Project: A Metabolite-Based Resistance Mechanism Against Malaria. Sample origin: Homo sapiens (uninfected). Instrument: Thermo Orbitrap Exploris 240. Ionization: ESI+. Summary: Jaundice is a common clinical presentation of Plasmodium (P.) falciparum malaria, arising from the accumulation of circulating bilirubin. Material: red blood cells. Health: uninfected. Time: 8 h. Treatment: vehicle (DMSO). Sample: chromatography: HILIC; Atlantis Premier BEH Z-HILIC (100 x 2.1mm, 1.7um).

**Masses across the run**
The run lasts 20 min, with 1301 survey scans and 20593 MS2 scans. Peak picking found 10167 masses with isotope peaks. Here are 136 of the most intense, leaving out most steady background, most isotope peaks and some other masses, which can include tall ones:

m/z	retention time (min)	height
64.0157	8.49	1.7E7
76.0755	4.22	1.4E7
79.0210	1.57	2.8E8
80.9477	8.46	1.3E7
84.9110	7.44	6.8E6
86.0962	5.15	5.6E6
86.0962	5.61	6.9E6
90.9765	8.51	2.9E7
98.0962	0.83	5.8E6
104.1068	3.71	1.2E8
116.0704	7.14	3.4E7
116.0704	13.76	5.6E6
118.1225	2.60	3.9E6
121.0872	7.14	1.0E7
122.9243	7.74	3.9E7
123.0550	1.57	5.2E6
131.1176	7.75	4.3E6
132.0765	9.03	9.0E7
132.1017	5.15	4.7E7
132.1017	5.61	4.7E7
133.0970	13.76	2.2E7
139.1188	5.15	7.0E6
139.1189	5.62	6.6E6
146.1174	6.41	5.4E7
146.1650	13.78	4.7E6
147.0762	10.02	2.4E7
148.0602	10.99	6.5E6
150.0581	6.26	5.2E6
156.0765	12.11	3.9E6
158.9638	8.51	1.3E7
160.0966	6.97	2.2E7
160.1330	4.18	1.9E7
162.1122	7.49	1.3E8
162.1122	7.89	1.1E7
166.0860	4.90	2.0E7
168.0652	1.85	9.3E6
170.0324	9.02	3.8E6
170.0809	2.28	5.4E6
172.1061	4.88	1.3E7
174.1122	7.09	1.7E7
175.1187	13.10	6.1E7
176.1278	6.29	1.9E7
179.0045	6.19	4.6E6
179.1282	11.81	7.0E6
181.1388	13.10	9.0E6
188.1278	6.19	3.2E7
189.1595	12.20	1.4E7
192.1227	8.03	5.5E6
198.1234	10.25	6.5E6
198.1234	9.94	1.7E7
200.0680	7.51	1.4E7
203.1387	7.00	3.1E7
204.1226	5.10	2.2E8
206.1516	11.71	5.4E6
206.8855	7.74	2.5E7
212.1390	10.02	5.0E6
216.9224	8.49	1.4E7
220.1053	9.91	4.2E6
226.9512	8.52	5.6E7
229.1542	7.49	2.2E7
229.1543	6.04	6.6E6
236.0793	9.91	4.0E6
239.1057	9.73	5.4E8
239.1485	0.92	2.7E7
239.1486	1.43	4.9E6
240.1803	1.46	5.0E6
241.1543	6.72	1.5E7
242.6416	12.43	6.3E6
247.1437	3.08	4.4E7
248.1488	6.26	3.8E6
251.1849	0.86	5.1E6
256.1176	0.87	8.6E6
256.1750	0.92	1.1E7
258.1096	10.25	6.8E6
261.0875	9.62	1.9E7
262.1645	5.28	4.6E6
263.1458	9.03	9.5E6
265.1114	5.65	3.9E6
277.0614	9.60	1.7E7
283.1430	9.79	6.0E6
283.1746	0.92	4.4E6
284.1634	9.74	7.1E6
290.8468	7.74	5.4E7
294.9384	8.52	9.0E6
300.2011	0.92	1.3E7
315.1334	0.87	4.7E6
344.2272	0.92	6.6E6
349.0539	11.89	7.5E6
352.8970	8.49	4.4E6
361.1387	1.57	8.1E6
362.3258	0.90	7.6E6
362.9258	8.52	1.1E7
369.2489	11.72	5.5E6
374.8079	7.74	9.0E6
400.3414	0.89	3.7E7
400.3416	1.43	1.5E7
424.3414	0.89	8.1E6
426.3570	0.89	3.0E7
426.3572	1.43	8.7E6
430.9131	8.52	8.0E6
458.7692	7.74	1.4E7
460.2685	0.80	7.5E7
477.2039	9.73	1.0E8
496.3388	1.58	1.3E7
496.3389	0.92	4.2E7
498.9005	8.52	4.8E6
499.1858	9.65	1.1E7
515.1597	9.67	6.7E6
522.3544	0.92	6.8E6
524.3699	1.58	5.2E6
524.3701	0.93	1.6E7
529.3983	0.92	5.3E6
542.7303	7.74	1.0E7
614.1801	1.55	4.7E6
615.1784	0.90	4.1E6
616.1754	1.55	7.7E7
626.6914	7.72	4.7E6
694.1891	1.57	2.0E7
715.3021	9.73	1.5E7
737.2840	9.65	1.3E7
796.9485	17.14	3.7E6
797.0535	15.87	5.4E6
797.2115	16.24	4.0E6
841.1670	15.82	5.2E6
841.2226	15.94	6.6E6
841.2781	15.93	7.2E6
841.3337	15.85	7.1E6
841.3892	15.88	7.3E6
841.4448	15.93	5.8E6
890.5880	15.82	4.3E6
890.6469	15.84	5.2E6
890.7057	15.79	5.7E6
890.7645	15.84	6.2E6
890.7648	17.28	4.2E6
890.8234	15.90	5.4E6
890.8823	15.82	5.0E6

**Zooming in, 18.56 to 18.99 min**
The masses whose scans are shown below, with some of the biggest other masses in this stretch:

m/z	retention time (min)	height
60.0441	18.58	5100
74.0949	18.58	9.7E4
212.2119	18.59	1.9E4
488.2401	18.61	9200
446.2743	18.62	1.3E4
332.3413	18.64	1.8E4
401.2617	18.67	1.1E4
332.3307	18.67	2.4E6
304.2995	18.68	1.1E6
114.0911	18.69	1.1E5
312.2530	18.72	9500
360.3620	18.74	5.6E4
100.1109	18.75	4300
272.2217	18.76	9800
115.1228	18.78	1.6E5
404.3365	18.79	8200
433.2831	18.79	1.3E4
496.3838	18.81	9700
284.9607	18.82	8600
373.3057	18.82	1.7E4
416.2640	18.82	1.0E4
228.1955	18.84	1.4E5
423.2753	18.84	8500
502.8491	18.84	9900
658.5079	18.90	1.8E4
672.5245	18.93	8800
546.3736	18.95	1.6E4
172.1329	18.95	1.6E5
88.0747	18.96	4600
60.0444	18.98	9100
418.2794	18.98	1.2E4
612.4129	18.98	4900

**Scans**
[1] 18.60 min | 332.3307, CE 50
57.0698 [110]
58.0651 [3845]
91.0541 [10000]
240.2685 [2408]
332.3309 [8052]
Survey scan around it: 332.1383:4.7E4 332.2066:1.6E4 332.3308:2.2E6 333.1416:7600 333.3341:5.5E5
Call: [M]+ of C23H42N: Benzyl-dimethyl-tetradecylammonium, CCCCCCCCCCCCCC[N+](C)(C)Cc1ccccc1, or an isomer much like it. (p = 0.97). Class: Benzene and substituted derivatives.
Annotated peaks: 58.0651 C3H8N+; 91.0541 C7H7+; 240.2685 C16H34N+; 332.3309 precursor

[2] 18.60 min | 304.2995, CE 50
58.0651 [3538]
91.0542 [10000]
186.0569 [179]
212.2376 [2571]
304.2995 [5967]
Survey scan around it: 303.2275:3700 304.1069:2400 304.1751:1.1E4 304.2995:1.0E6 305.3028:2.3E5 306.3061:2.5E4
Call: [M]+ of C21H38N: Benzododecinium, CCCCCCCCCCCC[N+](C)(C)Cc1ccccc1, or an isomer much like it. (p = 0.97). Class: Benzene and substituted derivatives.
Annotated peaks: 58.0651 C3H8N+; 91.0542 C7H7+; 212.2376 C14H30N+; 304.2995 precursor

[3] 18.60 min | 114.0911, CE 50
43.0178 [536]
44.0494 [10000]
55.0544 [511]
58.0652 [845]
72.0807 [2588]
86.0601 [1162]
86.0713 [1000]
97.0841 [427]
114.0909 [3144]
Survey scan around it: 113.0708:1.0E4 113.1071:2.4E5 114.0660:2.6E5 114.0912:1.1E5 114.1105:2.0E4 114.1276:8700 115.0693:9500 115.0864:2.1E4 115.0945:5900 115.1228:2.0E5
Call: The ion is C6H12NO+. (p = 0.97).
Annotated peaks: 43.0178 C2H3O+; 44.0494 C2H6N+; 55.0544 C4H7+; 58.0652 C3H8N+; 72.0807 C4H10N+; 86.0601 C4H8NO+; 114.0909 precursor

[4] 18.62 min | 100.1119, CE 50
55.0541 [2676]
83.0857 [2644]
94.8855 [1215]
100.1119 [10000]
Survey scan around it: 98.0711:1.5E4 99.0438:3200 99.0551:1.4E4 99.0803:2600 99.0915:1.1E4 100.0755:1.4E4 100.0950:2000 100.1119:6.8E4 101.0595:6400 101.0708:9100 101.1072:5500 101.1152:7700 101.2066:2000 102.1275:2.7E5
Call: The ion is C6H14N+. (p = 1.00).
Annotated peaks: 55.0541 C4H7+; 83.0857 C6H11+; 100.1119 precursor

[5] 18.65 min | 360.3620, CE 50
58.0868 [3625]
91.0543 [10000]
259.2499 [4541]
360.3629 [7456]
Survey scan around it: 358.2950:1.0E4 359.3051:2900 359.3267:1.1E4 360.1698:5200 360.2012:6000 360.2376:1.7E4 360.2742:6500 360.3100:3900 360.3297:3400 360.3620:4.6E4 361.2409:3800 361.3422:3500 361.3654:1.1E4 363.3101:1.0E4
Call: The ion is C25H46N+. (p = 0.98).
Annotated peaks: 91.0543 C7H7+; 360.3629 precursor

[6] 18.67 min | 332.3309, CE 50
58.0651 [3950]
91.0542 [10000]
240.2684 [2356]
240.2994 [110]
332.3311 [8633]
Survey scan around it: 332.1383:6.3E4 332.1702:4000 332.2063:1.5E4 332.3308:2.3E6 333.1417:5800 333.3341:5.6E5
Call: [M]+ of C23H42N: Benzyl-dimethyl-tetradecylammonium, CCCCCCCCCCCCCC[N+](C)(C)Cc1ccccc1, or an isomer much like it. (p = 0.97). Class: Benzene and substituted derivatives.
Annotated peaks: 58.0651 C3H8N+; 91.0542 C7H7+; 240.2684 C16H34N+; 332.3311 precursor

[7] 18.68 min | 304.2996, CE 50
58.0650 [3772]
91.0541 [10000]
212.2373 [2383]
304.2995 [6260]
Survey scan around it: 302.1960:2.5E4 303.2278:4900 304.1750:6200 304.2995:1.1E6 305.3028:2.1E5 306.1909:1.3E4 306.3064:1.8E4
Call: [M]+ of C21H38N: Benzododecinium, CCCCCCCCCCCC[N+](C)(C)Cc1ccccc1, or an isomer much like it. (p = 0.97). Class: Benzene and substituted derivatives.
Annotated peaks: 58.0650 C3H8N+; 91.0541 C7H7+; 212.2373 C14H30N+; 304.2995 precursor

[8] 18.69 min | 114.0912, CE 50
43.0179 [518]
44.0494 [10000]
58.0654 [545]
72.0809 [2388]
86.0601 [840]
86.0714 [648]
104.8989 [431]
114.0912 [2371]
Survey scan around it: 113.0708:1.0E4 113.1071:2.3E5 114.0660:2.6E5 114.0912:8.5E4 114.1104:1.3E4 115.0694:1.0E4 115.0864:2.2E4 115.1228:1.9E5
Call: The ion is C6H12NO+. (p = 0.97).
Annotated peaks: 43.0179 C2H3O+; 44.0494 C2H6N+; 58.0654 C3H8N+; 72.0809 C4H10N+; 86.0601 C4H8NO+; 114.0912 precursor

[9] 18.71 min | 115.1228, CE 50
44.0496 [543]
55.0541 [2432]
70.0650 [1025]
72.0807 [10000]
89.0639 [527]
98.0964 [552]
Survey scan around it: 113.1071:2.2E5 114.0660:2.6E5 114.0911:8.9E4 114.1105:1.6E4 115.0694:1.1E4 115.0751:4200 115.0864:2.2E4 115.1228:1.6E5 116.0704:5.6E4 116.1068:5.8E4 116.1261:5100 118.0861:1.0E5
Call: Likely formula C6H14N2 ([M+H]+, ion C6H15N2+). (p = 0.74).
Ranked candidates for C6H14N2 [M+H]+: 5% 2,4,5-trimethylimidazolidine, CC1NC(C)C(C)N1; 4% 2-methyl-1,3-diazepane, CC1NCCCCN1; 4% N'-ethenylbutane-1,4-diamine, C=CNCCCCN; 3% 2-(aziridin-1-yl)-2-methylpropan-1-amine, CC(C)(CN)N1CC1; 84% none of these
Annotated peaks: 44.0496 C2H6N+; 55.0541 C4H7+; 70.0650 C4H8N+; 72.0807 C4H10N+; 98.0964 C6H12N+

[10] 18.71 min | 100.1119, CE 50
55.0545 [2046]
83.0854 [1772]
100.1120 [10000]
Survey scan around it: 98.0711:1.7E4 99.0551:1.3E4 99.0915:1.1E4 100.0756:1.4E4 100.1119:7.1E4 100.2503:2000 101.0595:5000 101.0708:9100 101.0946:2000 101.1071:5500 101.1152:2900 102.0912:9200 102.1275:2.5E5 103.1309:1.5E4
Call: The ion is C6H14N+. (p = 1.00).
Annotated peaks: 55.0545 C4H7+; 83.0854 C6H11+; 100.1120 precursor

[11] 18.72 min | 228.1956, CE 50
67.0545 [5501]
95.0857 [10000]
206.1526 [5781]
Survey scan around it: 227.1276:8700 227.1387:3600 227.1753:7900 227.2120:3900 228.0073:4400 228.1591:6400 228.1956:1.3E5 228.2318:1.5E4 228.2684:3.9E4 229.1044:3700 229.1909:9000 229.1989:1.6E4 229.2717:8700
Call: The ion is C13H26NO2+. (p = 0.99).
Annotated peaks: 67.0545 C5H7+; 95.0857 C7H11+

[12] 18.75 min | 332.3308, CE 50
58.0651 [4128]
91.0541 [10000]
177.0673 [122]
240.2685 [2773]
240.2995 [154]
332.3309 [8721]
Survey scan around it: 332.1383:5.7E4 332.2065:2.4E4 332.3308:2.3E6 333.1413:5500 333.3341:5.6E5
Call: The ion is C23H42N+. (p = 1.00). Class: Benzene and substituted derivatives.
Annotated peaks: 58.0651 C3H8N+; 91.0541 C7H7+; 240.2685 C16H34N+; 332.3309 precursor

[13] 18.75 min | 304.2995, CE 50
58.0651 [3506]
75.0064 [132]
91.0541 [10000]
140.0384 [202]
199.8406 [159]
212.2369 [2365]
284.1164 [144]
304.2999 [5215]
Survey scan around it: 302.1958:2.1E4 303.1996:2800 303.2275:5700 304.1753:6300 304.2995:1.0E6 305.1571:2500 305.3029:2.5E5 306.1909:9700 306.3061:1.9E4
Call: The ion is C21H38N+. (p = 1.00). Class: Benzene and substituted derivatives.
Annotated peaks: 58.0651 C3H8N+; 91.0541 C7H7+; 212.2369 C14H30N+; 304.2999 precursor

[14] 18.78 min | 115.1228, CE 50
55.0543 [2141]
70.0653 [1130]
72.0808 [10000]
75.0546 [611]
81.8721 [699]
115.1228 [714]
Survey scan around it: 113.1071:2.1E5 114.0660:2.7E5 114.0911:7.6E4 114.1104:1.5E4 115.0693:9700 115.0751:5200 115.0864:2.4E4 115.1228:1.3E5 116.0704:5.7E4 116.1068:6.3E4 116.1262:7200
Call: Likely formula C6H14N2 ([M+H]+, ion C6H15N2+). (p = 0.73).
Ranked candidates for C6H14N2 [M+H]+: 5% 2,4,5-trimethylimidazolidine, CC1NC(C)C(C)N1; 4% 2-methyl-1,3-diazepane, CC1NCCCCN1; 4% N'-ethenylbutane-1,4-diamine, C=CNCCCCN; 3% 2-(aziridin-1-yl)-2-methylpropan-1-amine, CC(C)(CN)N1CC1; 84% none of these
Annotated peaks: 55.0543 C4H7+; 70.0653 C4H8N+; 72.0808 C4H10N+; 115.1228 precursor

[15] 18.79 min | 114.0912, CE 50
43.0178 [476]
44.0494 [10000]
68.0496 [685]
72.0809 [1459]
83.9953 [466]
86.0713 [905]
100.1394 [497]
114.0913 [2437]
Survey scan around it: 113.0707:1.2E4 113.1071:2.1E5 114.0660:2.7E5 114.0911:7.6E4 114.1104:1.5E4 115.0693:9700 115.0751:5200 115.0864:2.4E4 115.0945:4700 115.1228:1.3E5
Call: The ion is C6H12NO+. (p = 0.97).
Annotated peaks: 43.0178 C2H3O+; 44.0494 C2H6N+; 68.0496 C4H6N+; 72.0809 C4H10N+; 114.0913 precursor

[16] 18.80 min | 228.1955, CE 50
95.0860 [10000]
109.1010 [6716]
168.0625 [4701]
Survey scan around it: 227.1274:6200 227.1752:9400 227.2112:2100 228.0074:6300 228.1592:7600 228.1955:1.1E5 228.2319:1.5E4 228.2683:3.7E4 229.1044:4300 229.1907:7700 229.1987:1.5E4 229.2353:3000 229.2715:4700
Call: The ion is C13H26NO2+. (p = 0.99).
Annotated peaks: 95.0860 C7H11+; 109.1010 C8H13+

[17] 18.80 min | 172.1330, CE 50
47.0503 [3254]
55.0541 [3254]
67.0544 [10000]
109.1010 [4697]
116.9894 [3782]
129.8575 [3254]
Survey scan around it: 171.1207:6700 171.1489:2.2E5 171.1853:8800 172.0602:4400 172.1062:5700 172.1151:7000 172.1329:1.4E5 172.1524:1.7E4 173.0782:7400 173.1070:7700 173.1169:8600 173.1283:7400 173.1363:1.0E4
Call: The ion is C9H18NO2+. (p = 1.00).
Annotated peaks: 55.0541 C4H7+; 67.0544 C5H7+; 109.1010 C8H13+

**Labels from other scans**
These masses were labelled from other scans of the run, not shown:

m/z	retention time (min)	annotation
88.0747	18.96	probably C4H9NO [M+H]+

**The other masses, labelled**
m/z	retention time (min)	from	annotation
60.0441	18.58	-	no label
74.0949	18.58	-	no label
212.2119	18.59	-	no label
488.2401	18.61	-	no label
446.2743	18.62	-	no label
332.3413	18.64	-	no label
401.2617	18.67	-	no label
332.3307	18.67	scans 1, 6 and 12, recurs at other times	Benzyl-dimethyl-tetradecylammonium or an isomer, C23H42N [M]+, usually a lab contaminant (perhaps background, or a peak's tail)
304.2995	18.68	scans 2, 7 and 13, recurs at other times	Benzododecinium or an isomer, C21H38N [M]+, usually a lab contaminant (perhaps background, or a peak's tail)
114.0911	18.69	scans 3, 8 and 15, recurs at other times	C6H12NO+ (perhaps background, or a peak's tail)
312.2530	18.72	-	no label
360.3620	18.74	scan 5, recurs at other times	C25H46N+ (perhaps background, or a peak's tail)
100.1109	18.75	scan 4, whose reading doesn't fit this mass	no label
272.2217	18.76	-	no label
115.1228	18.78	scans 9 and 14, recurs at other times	probably C6H14N2 [M+H]+ (perhaps background, or a peak's tail)
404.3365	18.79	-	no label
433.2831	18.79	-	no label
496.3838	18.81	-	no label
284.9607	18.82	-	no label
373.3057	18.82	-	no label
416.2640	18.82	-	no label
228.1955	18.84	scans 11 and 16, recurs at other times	C13H26NO2+ (perhaps background, or a peak's tail)
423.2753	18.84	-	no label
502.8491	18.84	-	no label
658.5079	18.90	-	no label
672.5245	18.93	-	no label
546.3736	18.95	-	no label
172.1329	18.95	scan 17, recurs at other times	C9H18NO2+ (perhaps background, or a peak's tail)
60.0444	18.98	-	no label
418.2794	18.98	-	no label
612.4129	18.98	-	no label